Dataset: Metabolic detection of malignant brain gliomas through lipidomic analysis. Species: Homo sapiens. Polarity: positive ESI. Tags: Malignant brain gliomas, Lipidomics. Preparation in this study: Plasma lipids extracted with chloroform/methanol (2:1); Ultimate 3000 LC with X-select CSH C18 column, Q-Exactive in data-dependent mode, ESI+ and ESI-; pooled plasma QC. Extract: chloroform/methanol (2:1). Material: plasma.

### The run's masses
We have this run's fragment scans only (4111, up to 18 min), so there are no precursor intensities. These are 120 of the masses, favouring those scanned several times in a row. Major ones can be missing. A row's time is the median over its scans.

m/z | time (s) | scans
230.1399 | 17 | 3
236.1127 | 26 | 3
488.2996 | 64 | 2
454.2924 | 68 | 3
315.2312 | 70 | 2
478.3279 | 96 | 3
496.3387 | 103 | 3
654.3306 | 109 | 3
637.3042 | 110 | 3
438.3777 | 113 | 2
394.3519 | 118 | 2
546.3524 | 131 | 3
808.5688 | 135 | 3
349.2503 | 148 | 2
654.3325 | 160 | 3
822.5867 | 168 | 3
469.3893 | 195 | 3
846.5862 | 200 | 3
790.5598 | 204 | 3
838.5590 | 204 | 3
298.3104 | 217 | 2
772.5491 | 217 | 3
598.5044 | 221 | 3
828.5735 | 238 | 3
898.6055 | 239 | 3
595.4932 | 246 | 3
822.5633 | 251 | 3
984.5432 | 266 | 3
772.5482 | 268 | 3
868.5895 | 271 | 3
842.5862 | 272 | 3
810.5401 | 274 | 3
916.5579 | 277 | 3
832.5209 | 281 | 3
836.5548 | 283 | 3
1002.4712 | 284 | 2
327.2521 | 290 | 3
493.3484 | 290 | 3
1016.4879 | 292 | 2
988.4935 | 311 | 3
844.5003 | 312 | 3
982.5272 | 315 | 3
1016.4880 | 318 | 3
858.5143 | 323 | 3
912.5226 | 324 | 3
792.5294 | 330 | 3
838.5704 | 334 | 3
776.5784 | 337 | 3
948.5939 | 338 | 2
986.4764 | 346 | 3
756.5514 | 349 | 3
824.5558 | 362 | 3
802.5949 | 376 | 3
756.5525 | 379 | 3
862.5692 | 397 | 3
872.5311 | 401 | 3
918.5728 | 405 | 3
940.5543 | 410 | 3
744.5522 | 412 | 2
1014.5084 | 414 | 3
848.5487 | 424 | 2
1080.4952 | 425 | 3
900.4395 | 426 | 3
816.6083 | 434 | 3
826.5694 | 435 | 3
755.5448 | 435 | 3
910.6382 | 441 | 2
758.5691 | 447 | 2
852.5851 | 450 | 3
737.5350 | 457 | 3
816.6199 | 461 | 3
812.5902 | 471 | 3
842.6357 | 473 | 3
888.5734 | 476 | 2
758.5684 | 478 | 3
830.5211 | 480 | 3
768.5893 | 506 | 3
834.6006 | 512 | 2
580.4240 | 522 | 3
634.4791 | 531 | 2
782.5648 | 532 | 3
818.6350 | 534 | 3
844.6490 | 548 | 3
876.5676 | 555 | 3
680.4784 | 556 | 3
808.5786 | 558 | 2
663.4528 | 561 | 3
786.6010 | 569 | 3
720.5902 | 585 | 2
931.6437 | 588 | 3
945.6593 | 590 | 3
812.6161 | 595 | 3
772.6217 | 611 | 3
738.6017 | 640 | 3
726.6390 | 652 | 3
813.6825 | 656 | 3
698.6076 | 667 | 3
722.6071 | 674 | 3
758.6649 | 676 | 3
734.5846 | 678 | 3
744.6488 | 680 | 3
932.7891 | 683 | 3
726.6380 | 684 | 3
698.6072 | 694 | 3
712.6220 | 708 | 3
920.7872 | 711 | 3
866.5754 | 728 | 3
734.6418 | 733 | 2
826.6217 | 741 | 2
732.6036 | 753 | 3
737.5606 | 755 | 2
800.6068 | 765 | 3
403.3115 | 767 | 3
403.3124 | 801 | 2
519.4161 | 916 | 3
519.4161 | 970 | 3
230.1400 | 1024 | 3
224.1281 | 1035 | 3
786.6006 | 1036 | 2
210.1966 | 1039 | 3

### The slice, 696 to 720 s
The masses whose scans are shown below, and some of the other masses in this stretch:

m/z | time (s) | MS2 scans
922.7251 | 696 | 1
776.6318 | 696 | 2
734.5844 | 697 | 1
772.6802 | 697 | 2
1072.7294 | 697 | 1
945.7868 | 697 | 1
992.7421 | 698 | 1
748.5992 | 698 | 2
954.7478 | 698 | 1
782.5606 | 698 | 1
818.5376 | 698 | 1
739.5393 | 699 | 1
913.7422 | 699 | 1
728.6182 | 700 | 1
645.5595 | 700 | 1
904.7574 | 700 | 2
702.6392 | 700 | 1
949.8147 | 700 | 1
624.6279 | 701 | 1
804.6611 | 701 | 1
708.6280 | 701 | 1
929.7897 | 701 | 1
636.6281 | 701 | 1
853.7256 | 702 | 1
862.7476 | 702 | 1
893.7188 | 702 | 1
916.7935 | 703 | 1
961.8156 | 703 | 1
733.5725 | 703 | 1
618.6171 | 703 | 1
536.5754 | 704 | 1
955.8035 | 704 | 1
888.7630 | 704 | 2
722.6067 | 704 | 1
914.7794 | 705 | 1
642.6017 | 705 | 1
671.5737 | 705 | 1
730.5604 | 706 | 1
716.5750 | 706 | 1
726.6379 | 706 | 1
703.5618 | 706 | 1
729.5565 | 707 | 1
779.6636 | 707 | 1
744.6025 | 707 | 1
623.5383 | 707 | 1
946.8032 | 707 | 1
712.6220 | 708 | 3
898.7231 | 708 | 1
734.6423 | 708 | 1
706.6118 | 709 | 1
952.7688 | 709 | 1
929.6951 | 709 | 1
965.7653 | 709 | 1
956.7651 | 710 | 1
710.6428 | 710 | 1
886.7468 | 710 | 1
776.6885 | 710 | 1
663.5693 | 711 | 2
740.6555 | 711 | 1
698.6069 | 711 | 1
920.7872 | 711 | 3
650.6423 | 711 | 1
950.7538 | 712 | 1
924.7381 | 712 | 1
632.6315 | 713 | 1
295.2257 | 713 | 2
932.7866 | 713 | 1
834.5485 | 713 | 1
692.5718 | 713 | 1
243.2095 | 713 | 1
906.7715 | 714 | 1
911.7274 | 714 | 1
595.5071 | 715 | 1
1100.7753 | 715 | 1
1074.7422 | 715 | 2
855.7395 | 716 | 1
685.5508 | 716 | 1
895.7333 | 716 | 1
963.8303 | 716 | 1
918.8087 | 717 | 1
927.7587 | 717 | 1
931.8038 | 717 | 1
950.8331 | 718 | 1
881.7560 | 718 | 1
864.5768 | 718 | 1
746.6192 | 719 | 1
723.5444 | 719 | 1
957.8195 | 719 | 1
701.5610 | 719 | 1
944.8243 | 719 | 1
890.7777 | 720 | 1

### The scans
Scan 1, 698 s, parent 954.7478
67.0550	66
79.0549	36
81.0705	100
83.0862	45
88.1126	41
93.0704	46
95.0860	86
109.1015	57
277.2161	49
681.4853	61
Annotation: By mass alone: 109.1015 C8H13+, 95.0860 C7H11+, 93.0704 C7H9+, 88.1126 C5H14N+, 83.0862 C6H11+, 81.0705 C6H9+, 79.0549 C6H7+, 67.0550 C5H7+.

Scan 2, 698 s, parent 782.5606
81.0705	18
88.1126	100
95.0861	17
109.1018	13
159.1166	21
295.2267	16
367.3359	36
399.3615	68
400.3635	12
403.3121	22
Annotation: By mass alone: 109.1018 C8H13+, 95.0861 C7H11+, 88.1126 C5H14N+, 81.0705 C6H9+.

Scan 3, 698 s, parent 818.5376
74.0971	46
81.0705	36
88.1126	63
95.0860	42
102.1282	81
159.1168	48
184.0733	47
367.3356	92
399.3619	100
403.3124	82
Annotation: By mass alone: 102.1282 C6H16N+, 95.0860 C7H11+, 88.1126 C5H14N+, 81.0705 C6H9+, 74.0971 C4H12N+.

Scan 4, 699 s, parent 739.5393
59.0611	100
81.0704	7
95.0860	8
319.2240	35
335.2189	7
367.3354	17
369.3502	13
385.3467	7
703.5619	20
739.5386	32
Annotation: By mass alone: 95.0860 C7H11+, 81.0704 C6H9+, 59.0611 C2H7N2+.

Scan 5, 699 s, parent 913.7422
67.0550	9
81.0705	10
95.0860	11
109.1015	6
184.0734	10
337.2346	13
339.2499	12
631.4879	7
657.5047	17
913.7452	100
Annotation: By mass alone: 109.1015 C8H13+, 95.0860 C7H11+, 81.0705 C6H9+, 67.0550 C5H7+.

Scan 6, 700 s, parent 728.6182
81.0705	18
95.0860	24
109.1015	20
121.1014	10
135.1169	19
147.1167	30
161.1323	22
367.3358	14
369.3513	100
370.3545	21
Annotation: C46H82NO5+; most likely C46H78O5 as [M+NH4]+. No structure assigned. (p = 0.77).
Peak assignments: 369.3513 = C27H45+; 367.3358 = C27H43+; 161.1323 = C12H17+; 147.1167 = C11H15+; 135.1169 = C10H15+; 121.1014 = C9H13+; 109.1015 = C8H13+; 95.0860 = C7H11+; 81.0705 = C6H9+

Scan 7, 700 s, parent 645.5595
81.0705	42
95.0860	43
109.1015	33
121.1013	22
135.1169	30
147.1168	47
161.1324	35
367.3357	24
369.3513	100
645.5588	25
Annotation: Likely the lipid CE 18:4 (C45H72O2, [M+H]+). (p = 0.76).
Peak assignments: 645.5588 = C45H73O2+ (precursor); 369.3513 = C27H45+; 367.3357 = C27H43+; 161.1324 = C12H17+; 147.1168 = C11H15+; 135.1169 = C10H15+; 121.1013 = C9H13+; 109.1015 = C8H13+; 95.0860 = C7H11+; 81.0705 = C6H9+

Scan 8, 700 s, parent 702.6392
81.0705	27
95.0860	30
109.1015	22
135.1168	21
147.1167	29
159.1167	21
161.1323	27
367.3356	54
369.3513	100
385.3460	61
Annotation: C45H84NO4+; most likely C45H80O4 as [M+NH4]+. No structure assigned. (p = 0.80).
Structure candidates for C45H80O4 [M+NH4]+, most likely first: CCCCCCCCCCCCCCCCC(O)C(=O)OC1CC(O)CC2=CCC3C4CCC(C(C)CCCC(C)C)C4(C)CCC3C21C: 0.07; CCCCCCCCC(O)C(O)CCCCCCCC(=O)OC1CCC2(C)C(=CCC3C2CCC2(C)C(C(C)CCCC(C)C)CCC32)C1: 0.04; CCCCCCCCC=CCCCCCCCC(=O)OC1CCC2(C)C3CCC4(C)C(C(C)CCCC(C)C)CCC4C3CCC2(OO)C1 (in silico): 0.03; none of these: 0.86
Peak assignments: 385.3460 = C27H45O+; 369.3513 = C27H45+; 367.3356 = C27H43+; 161.1323 = C12H17+; 159.1167 = C12H15+; 147.1167 = C11H15+; 135.1168 = C10H15+; 109.1015 = C8H13+; 95.0860 = C7H11+; 81.0705 = C6H9+

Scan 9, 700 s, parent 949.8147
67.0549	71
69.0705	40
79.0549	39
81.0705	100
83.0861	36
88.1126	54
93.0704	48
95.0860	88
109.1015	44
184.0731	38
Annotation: By mass alone: 109.1015 C8H13+, 95.0860 C7H11+, 93.0704 C7H9+, 88.1126 C5H14N+, 83.0861 C6H11+, 81.0705 C6H9+, 79.0549 C6H7+, 69.0705 C5H9+, 67.0549 C5H7+.

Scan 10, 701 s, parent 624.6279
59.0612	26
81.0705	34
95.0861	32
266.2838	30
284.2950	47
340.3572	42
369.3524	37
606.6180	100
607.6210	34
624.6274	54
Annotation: A weak lead: Cer 40:0;O2, C40H81NO3, [M+H]+. (p = 0.55).
Peak assignments: 624.6274 = C40H82NO3+ (precursor); 606.6180 = C40H80NO2+ (H2O lost); 340.3572 = C22H46NO+; 284.2950 = C18H38NO+; 266.2838 = C18H36N+; 95.0861 = C7H11+; 81.0705 = C6H9+

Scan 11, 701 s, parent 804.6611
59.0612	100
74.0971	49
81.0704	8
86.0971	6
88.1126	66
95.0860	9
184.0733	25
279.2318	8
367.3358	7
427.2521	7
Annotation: By mass alone: 95.0860 C7H11+, 88.1126 C5H14N+, 86.0971 C5H12N+, 81.0704 C6H9+, 74.0971 C4H12N+, 59.0612 C2H7N2+.

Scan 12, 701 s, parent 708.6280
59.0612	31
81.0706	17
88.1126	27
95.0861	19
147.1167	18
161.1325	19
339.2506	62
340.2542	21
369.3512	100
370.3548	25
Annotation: The ion is C47H82NO3+. (p = 0.96). Likely class: Steroids and steroid derivatives. A better scan would help confirm this.
Peak assignments: 369.3512 = C27H45+; 161.1325 = C12H17+; 147.1167 = C11H15+; 95.0861 = C7H11+; 81.0706 = C6H9+

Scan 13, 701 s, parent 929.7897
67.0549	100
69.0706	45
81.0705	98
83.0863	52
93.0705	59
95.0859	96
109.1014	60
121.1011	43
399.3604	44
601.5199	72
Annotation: By mass alone: 121.1011 C9H13+, 109.1014 C8H13+, 95.0859 C7H11+, 93.0705 C7H9+, 83.0863 C6H11+, 81.0705 C6H9+, 69.0706 C5H9+, 67.0549 C5H7+.

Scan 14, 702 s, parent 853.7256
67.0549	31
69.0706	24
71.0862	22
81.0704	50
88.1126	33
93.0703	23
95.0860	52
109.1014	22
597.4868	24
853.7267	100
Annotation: Ion formula probably C53H98NaO6+. A better scan would help confirm this. (p = 0.85).
Peak assignments: 853.7267 = C53H98NaO6+ (precursor); 597.4868 = C37H66NaO4+; 109.1014 = C8H13+; 95.0860 = C7H11+; 93.0703 = C7H9+; 81.0704 = C6H9+; 71.0862 = C5H11+; 69.0706 = C5H9+; 67.0549 = C5H7+

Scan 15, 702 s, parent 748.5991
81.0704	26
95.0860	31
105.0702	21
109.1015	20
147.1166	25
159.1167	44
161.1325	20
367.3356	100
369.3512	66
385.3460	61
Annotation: By mass alone: 109.1015 C8H13+, 105.0702 C8H9+, 95.0860 C7H11+, 81.0704 C6H9+. Formula candidates: C52H78NO2+, score 0.12.

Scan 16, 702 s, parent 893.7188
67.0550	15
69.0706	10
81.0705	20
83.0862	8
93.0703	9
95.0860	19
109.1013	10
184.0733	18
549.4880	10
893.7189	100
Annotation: By mass alone: 109.1013 C8H13+, 95.0860 C7H11+, 93.0703 C7H9+, 83.0862 C6H11+, 81.0705 C6H9+, 69.0706 C5H9+, 67.0550 C5H7+.

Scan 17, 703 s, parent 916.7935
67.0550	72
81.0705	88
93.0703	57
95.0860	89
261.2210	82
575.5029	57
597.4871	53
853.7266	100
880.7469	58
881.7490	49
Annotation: Ion formula probably C57H106NO7+. (p = 0.56).
Peak assignments: 853.7266 = C55H97O6+; 575.5029 = C37H67O4+; 261.2210 = C18H29O+; 95.0860 = C7H11+; 93.0703 = C7H9+; 81.0705 = C6H9+; 67.0550 = C5H7+

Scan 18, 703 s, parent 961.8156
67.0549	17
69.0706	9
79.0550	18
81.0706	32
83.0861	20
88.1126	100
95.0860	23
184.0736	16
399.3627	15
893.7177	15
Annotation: Ion formula probably C58H109N2O8+. Another ion of the same compound would help confirm this. (p = 0.83).
Peak assignments: 399.3627 = C28H47O+; 95.0860 = C7H11+; 88.1126 = C5H14N+; 83.0861 = C6H11+; 81.0706 = C6H9+; 79.0550 = C6H7+; 69.0706 = C5H9+; 67.0549 = C5H7+

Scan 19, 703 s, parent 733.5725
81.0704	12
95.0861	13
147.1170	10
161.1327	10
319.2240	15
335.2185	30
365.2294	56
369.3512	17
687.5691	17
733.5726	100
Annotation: Appears at about the same time as scan 6, and the two masses fit one molecule, C46H78O5, as [M+NH4]+ there and [M+Na]+ here. From this scan alone: Losses from the precursor: CH2O2 to 687.5691. Formula candidates: C43H77N2O7+, score 0.58. The first would be C43H76N2O7 as [M+H]+. If C43H77N2O7+: fragments: 687.5691 C42H75N2O5+, 335.2185 C15H31N2O6+, 319.2240 C15H31N2O5+, 161.1327 C12H17+, 147.1170 C11H15+, 95.0861 C7H11+, 81.0704 C6H9+.

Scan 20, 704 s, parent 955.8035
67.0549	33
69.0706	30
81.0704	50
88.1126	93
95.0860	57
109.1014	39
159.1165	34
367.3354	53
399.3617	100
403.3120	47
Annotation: The ion is C59H107N2O7+. Another ion of the same compound would help confirm this. (p = 0.91).
Peak assignments: 403.3120 = C28H39N2+; 159.1165 = C12H15+; 109.1014 = C8H13+; 95.0860 = C7H11+; 88.1126 = C5H14N+; 81.0704 = C6H9+; 69.0706 = C5H9+; 67.0549 = C5H7+

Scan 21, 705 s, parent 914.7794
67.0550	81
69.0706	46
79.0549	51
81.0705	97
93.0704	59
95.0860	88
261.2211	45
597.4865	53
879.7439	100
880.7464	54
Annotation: The ion is C57H104NO7+. (p = 0.96). Likely class: Glycerolipids.
Peak assignments: 880.7464 = C56H98NO6+; 879.7439 = C57H99O6+ (H2O + NH3 lost); 597.4865 = C39H65O4+; 261.2211 = C18H29O+; 95.0860 = C7H11+; 93.0704 = C7H9+; 81.0705 = C6H9+; 79.0549 = C6H7+; 69.0706 = C5H9+; 67.0550 = C5H7+

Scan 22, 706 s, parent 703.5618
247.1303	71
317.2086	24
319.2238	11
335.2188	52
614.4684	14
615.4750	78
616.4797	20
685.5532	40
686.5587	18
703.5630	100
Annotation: Likely the lipid CE 18:2;O2 (C45H76O4, [M+Na]+). (p = 0.80).
Peak assignments: 703.5630 = C45H76NaO4+ (precursor); 685.5532 = C45H74NaO3+ (H2O lost); 615.4750 = C40H64NaO3+ (C5H12O lost); 335.2188 = C18H32NaO4+; 319.2238 = C18H32NaO3+; 317.2086 = C18H30NaO3+; 247.1303 = C13H20NaO3+

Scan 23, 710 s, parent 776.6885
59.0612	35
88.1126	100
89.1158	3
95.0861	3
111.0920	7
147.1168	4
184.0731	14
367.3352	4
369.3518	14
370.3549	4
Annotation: By mass alone: 111.0920 C6H11N2+, 88.1126 C5H14N+, 59.0612 C2H7N2+.

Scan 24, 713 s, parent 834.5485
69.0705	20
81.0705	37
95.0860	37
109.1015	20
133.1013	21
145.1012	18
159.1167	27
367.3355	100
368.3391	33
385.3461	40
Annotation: By mass alone: 145.1012 C11H13+, 133.1013 C10H13+, 109.1015 C8H13+, 95.0860 C7H11+, 81.0705 C6H9+, 69.0705 C5H9+.

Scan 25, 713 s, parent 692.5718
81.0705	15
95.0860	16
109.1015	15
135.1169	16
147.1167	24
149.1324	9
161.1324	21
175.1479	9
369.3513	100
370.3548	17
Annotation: By mass alone: 135.1169 C10H15+, 109.1015 C8H13+, 95.0860 C7H11+, 81.0705 C6H9+.

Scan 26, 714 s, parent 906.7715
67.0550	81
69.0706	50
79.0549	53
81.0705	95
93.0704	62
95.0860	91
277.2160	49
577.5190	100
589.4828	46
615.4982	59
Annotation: Ion formula probably C55H104NO8+.
Peak assignments: 589.4828 = C37H65O5+; 577.5190 = C37H69O4+; 277.2160 = C18H29O2+; 95.0860 = C7H11+; 93.0704 = C7H9+; 81.0705 = C6H9+; 79.0549 = C6H7+; 69.0706 = C5H9+; 67.0550 = C5H7+

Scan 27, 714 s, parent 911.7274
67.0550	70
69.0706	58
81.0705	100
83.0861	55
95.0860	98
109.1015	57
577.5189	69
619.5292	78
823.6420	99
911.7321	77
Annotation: Ion formula probably C55H100NaO8+. (p = 0.54).
Peak assignments: 911.7321 = C55H100NaO8+ (precursor); 823.6420 = C50H88NaO7+ (C5H12O lost); 109.1015 = C8H13+; 95.0860 = C7H11+; 83.0861 = C6H11+; 81.0705 = C6H9+; 69.0706 = C5H9+; 67.0550 = C5H7+

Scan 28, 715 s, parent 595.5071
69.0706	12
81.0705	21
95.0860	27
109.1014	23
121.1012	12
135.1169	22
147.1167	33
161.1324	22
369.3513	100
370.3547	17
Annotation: Formula candidates: C40H67O3+, score 0.68; C35H67N2O5+, score 0.13. The first would be C40H66O3 as [M+H]+. If C40H67O3+: assigned product ions: 369.3513 C27H45+, 161.1324 C12H17+, 147.1167 C11H15+, 135.1169 C10H15+, 121.1012 C9H13+, 109.1014 C8H13+, 95.0860 C7H11+, 81.0705 C6H9+, 69.0706 C5H9+.

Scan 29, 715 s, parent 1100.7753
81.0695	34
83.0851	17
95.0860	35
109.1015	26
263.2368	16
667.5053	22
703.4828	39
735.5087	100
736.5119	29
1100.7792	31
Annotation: By mass alone: 109.1015 C8H13+, 95.0860 C7H11+, 83.0851 C6H11+.

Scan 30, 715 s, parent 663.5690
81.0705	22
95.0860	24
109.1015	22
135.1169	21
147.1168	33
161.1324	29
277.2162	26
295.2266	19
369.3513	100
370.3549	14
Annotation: Comes out with scan 22, and together they fit one molecule, C45H76O4, as [M+Na]+ there and [M+H-H2O]+ here. Going by this scan only: [M+H]+ of C45H74O3; a weak lead is CCCc1oc(CCCCCCCCC(=O)OC2CCC3(C)C(=CCC4C3CCC3(C)C(C(C)CCCC(C)C)CCC43)C2)c(C)c1C or something close to it. (p = 0.52). Likely class: Steroids and steroid derivatives.
Peak assignments: 369.3513 = C27H45+; 295.2266 = C18H31O3+; 277.2162 = C18H29O2+; 161.1324 = C12H17+; 147.1168 = C11H15+; 135.1169 = C10H15+; 109.1015 = C8H13+; 95.0860 = C7H11+; 81.0705 = C6H9+

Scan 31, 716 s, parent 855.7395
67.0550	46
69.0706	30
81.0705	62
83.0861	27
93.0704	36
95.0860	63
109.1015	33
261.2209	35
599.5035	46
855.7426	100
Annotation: By mass alone: 109.1015 C8H13+, 95.0860 C7H11+, 93.0704 C7H9+, 83.0861 C6H11+, 81.0705 C6H9+, 69.0706 C5H9+, 67.0550 C5H7+.

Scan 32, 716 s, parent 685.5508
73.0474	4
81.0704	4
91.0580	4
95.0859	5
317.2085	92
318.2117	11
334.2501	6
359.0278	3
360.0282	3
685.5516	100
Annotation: Likely the lipid CE 18:3;O (C45H74O3, [M+Na]+). (p = 0.76).
Peak assignments: 685.5516 = C45H74NaO3+ (precursor); 317.2085 = C18H30NaO3+; 95.0859 = C7H11+; 81.0704 = C6H9+

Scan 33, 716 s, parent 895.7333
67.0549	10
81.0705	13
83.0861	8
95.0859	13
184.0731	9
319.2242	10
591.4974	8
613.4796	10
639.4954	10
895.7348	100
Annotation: By mass alone: 95.0859 C7H11+, 83.0861 C6H11+, 81.0705 C6H9+, 67.0549 C5H7+.

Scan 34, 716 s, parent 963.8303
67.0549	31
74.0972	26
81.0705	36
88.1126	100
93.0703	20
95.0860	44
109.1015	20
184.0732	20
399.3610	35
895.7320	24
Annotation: Ion formula probably C58H111N2O8+. Another ion of the same compound would help confirm this. (p = 0.67).
Peak assignments: 109.1015 = C8H13+; 95.0860 = C7H11+; 93.0703 = C7H9+; 88.1126 = C5H14N+; 81.0705 = C6H9+; 74.0972 = C4H12N+; 67.0549 = C5H7+

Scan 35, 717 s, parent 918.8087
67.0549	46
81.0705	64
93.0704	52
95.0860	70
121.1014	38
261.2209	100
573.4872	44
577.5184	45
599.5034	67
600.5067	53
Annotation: C57H108NO7+; most likely C57H104O7 as [M+NH4]+. No structure assigned. (p = 0.95). Likely class: Glycerolipids.
Peak assignments: 577.5184 = C37H69O4+; 573.4872 = C37H65O4+; 261.2209 = C18H29O+; 121.1014 = C9H13+; 95.0860 = C7H11+; 93.0704 = C7H9+; 81.0705 = C6H9+; 67.0549 = C5H7+

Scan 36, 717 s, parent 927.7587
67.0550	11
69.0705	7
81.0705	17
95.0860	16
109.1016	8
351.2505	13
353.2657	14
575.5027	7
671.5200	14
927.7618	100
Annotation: Ion formula probably C56H104NaO8+. Another ion of the same compound would help confirm this. (p = 0.72).
Peak assignments: 927.7618 = C56H104NaO8+ (precursor); 671.5200 = C40H72NaO6+; 353.2657 = C19H38NaO4+; 351.2505 = C19H36NaO4+; 109.1016 = C8H13+; 95.0860 = C7H11+; 81.0705 = C6H9+; 69.0705 = C5H9+; 67.0550 = C5H7+

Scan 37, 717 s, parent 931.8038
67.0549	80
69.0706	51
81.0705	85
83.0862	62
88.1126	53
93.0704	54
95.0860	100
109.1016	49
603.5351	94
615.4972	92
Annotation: Ion formula probably C57H107N2O7+. Another ion of the same compound would help confirm this. (p = 0.89).
Peak assignments: 109.1016 = C8H13+; 95.0860 = C7H11+; 93.0704 = C7H9+; 88.1126 = C5H14N+; 83.0862 = C6H11+; 81.0705 = C6H9+; 69.0706 = C5H9+; 67.0549 = C5H7+

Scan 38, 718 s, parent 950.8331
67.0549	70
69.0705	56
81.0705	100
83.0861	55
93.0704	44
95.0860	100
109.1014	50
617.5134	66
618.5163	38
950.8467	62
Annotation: Ion formula probably C58H110NO8+. What was isolated is the M+2 isotope of that ion. (p = 0.54)

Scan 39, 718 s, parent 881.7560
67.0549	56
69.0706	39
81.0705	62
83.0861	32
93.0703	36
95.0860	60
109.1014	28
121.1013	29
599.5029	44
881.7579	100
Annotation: Level 4: C57H101O6+.
Peak assignments: 881.7579 = C57H101O6+ (precursor); 599.5029 = C39H67O4+; 121.1013 = C9H13+; 109.1014 = C8H13+; 95.0860 = C7H11+; 93.0703 = C7H9+; 83.0861 = C6H11+; 81.0705 = C6H9+; 69.0706 = C5H9+; 67.0549 = C5H7+

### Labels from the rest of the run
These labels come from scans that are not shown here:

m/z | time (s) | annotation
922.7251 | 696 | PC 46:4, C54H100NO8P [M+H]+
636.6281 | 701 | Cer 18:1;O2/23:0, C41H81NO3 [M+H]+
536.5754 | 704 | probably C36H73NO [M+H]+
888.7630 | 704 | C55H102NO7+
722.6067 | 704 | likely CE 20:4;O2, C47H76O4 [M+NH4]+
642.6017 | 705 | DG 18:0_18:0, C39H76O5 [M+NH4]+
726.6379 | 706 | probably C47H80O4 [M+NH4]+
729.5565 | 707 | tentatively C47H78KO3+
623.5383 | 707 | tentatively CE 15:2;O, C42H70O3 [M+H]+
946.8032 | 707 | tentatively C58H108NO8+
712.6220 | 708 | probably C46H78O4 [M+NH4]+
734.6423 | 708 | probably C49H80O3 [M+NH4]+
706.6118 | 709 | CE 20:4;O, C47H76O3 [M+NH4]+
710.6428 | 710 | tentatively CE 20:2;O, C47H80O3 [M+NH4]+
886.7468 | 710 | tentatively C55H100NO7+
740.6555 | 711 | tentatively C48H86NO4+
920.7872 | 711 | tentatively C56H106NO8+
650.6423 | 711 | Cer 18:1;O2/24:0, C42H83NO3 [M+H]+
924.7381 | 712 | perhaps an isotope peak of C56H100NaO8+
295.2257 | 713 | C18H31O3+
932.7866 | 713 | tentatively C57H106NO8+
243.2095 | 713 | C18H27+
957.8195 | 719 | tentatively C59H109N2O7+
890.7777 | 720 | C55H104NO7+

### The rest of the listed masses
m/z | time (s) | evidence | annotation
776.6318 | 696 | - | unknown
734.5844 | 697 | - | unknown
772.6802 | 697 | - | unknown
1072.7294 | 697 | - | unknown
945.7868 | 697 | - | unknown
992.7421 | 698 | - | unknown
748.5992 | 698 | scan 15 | unknown
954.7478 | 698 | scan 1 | unknown
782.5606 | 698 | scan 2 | unknown
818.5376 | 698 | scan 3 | unknown
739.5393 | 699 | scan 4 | unknown
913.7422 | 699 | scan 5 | unknown
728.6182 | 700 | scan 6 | probably C46H78O5 [M+NH4]+
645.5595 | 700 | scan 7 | likely CE 18:4, C45H72O2 [M+H]+
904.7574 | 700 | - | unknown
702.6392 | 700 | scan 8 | probably C45H80O4 [M+NH4]+
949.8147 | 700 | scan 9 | unknown
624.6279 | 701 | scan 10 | tentatively Cer 40:0;O2, C40H81NO3 [M+H]+
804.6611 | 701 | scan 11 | unknown
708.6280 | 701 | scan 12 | probably C47H82NO3+
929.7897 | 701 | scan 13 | unknown
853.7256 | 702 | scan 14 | tentatively C53H98NaO6+
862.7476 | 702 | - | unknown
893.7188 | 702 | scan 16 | unknown
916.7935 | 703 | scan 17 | tentatively C57H106NO7+
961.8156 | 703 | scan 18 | tentatively C58H109N2O8+
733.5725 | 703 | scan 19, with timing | probably [M+Na]+ of the molecule that gives 728.6182 (C46H78O5)
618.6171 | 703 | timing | probably [M+H-H2O]+ of the molecule that gives 636.6281 (Cer 18:1;O2/23:0)
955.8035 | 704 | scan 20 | probably C59H107N2O7+
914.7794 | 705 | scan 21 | C57H104NO7+
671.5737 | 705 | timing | probably [M+H-H2O]+ of the molecule that gives 706.6118 (CE 20:4;O)
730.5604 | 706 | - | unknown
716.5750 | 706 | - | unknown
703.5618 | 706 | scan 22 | likely CE 18:2;O2, C45H76O4 [M+Na]+
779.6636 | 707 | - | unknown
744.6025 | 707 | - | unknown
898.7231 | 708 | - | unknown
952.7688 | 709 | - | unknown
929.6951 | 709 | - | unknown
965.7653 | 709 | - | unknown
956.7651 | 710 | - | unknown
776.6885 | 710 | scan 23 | unknown
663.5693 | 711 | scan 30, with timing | tentatively CCCc1oc(CCCCCCCCC(=O)OC2CCC3(C)C(=CCC4C3CCC3(C)C(C(C)CCCC(C)C)CCC43)C2)c(C)c1C or an isomer, C45H74O3 [M+H]+, though it may just be [M+H-H2O]+ of the molecule that gives 703.5618 (likely CE 18:2;O2)
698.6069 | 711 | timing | probably [M+NH4]+ of the molecule that gives 703.5618 (likely CE 18:2;O2)
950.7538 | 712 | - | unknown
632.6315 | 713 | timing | probably [M+H-H2O]+ of the molecule that gives 650.6423 (Cer 18:1;O2/24:0)
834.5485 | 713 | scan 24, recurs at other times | unknown (perhaps background, or a peak's tail)
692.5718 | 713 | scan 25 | unknown
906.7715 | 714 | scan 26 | tentatively C55H104NO8+
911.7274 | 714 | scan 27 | tentatively C55H100NaO8+
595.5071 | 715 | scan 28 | unknown
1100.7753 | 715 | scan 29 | unknown
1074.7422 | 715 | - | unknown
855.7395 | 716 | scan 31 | unknown
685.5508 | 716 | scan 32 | likely CE 18:3;O, C45H74O3 [M+Na]+
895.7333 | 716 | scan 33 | unknown
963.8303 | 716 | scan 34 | tentatively C58H111N2O8+
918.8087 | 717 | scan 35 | probably C57H104O7 [M+NH4]+
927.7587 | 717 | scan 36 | tentatively C56H104NaO8+
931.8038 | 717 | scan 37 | tentatively C57H107N2O7+
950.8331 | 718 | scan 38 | perhaps an isotope peak of C58H110NO8+
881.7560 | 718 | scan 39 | C57H101O6+
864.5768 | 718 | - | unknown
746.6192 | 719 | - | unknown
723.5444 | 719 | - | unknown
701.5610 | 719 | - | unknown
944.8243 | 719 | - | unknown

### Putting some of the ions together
- At 700 s, 2 masses probably come from one molecule, C46H78O5: 728.6182 [M+NH4]+ and 733.5725 [M+Na]+.
- At 701 s, 2 masses probably come from one molecule, Cer 18:1;O2/23:0 (C41H81NO3): 636.6281 [M+H]+ and 618.6171 [M+H-H2O]+.
- At 706 s, 2 masses probably come from one molecule, likely CE 18:2;O2 (C45H76O4): 703.5618 [M+Na]+ and 698.6069 [M+NH4]+.
- At 709 s, 2 masses probably come from one molecule, CE 20:4;O (C47H76O3): 706.6118 [M+NH4]+ and 671.5737 [M+H-H2O]+.
- At 711 s, 2 masses probably come from one molecule, Cer 18:1;O2/24:0 (C42H83NO3): 650.6423 [M+H]+ and 632.6315 [M+H-H2O]+.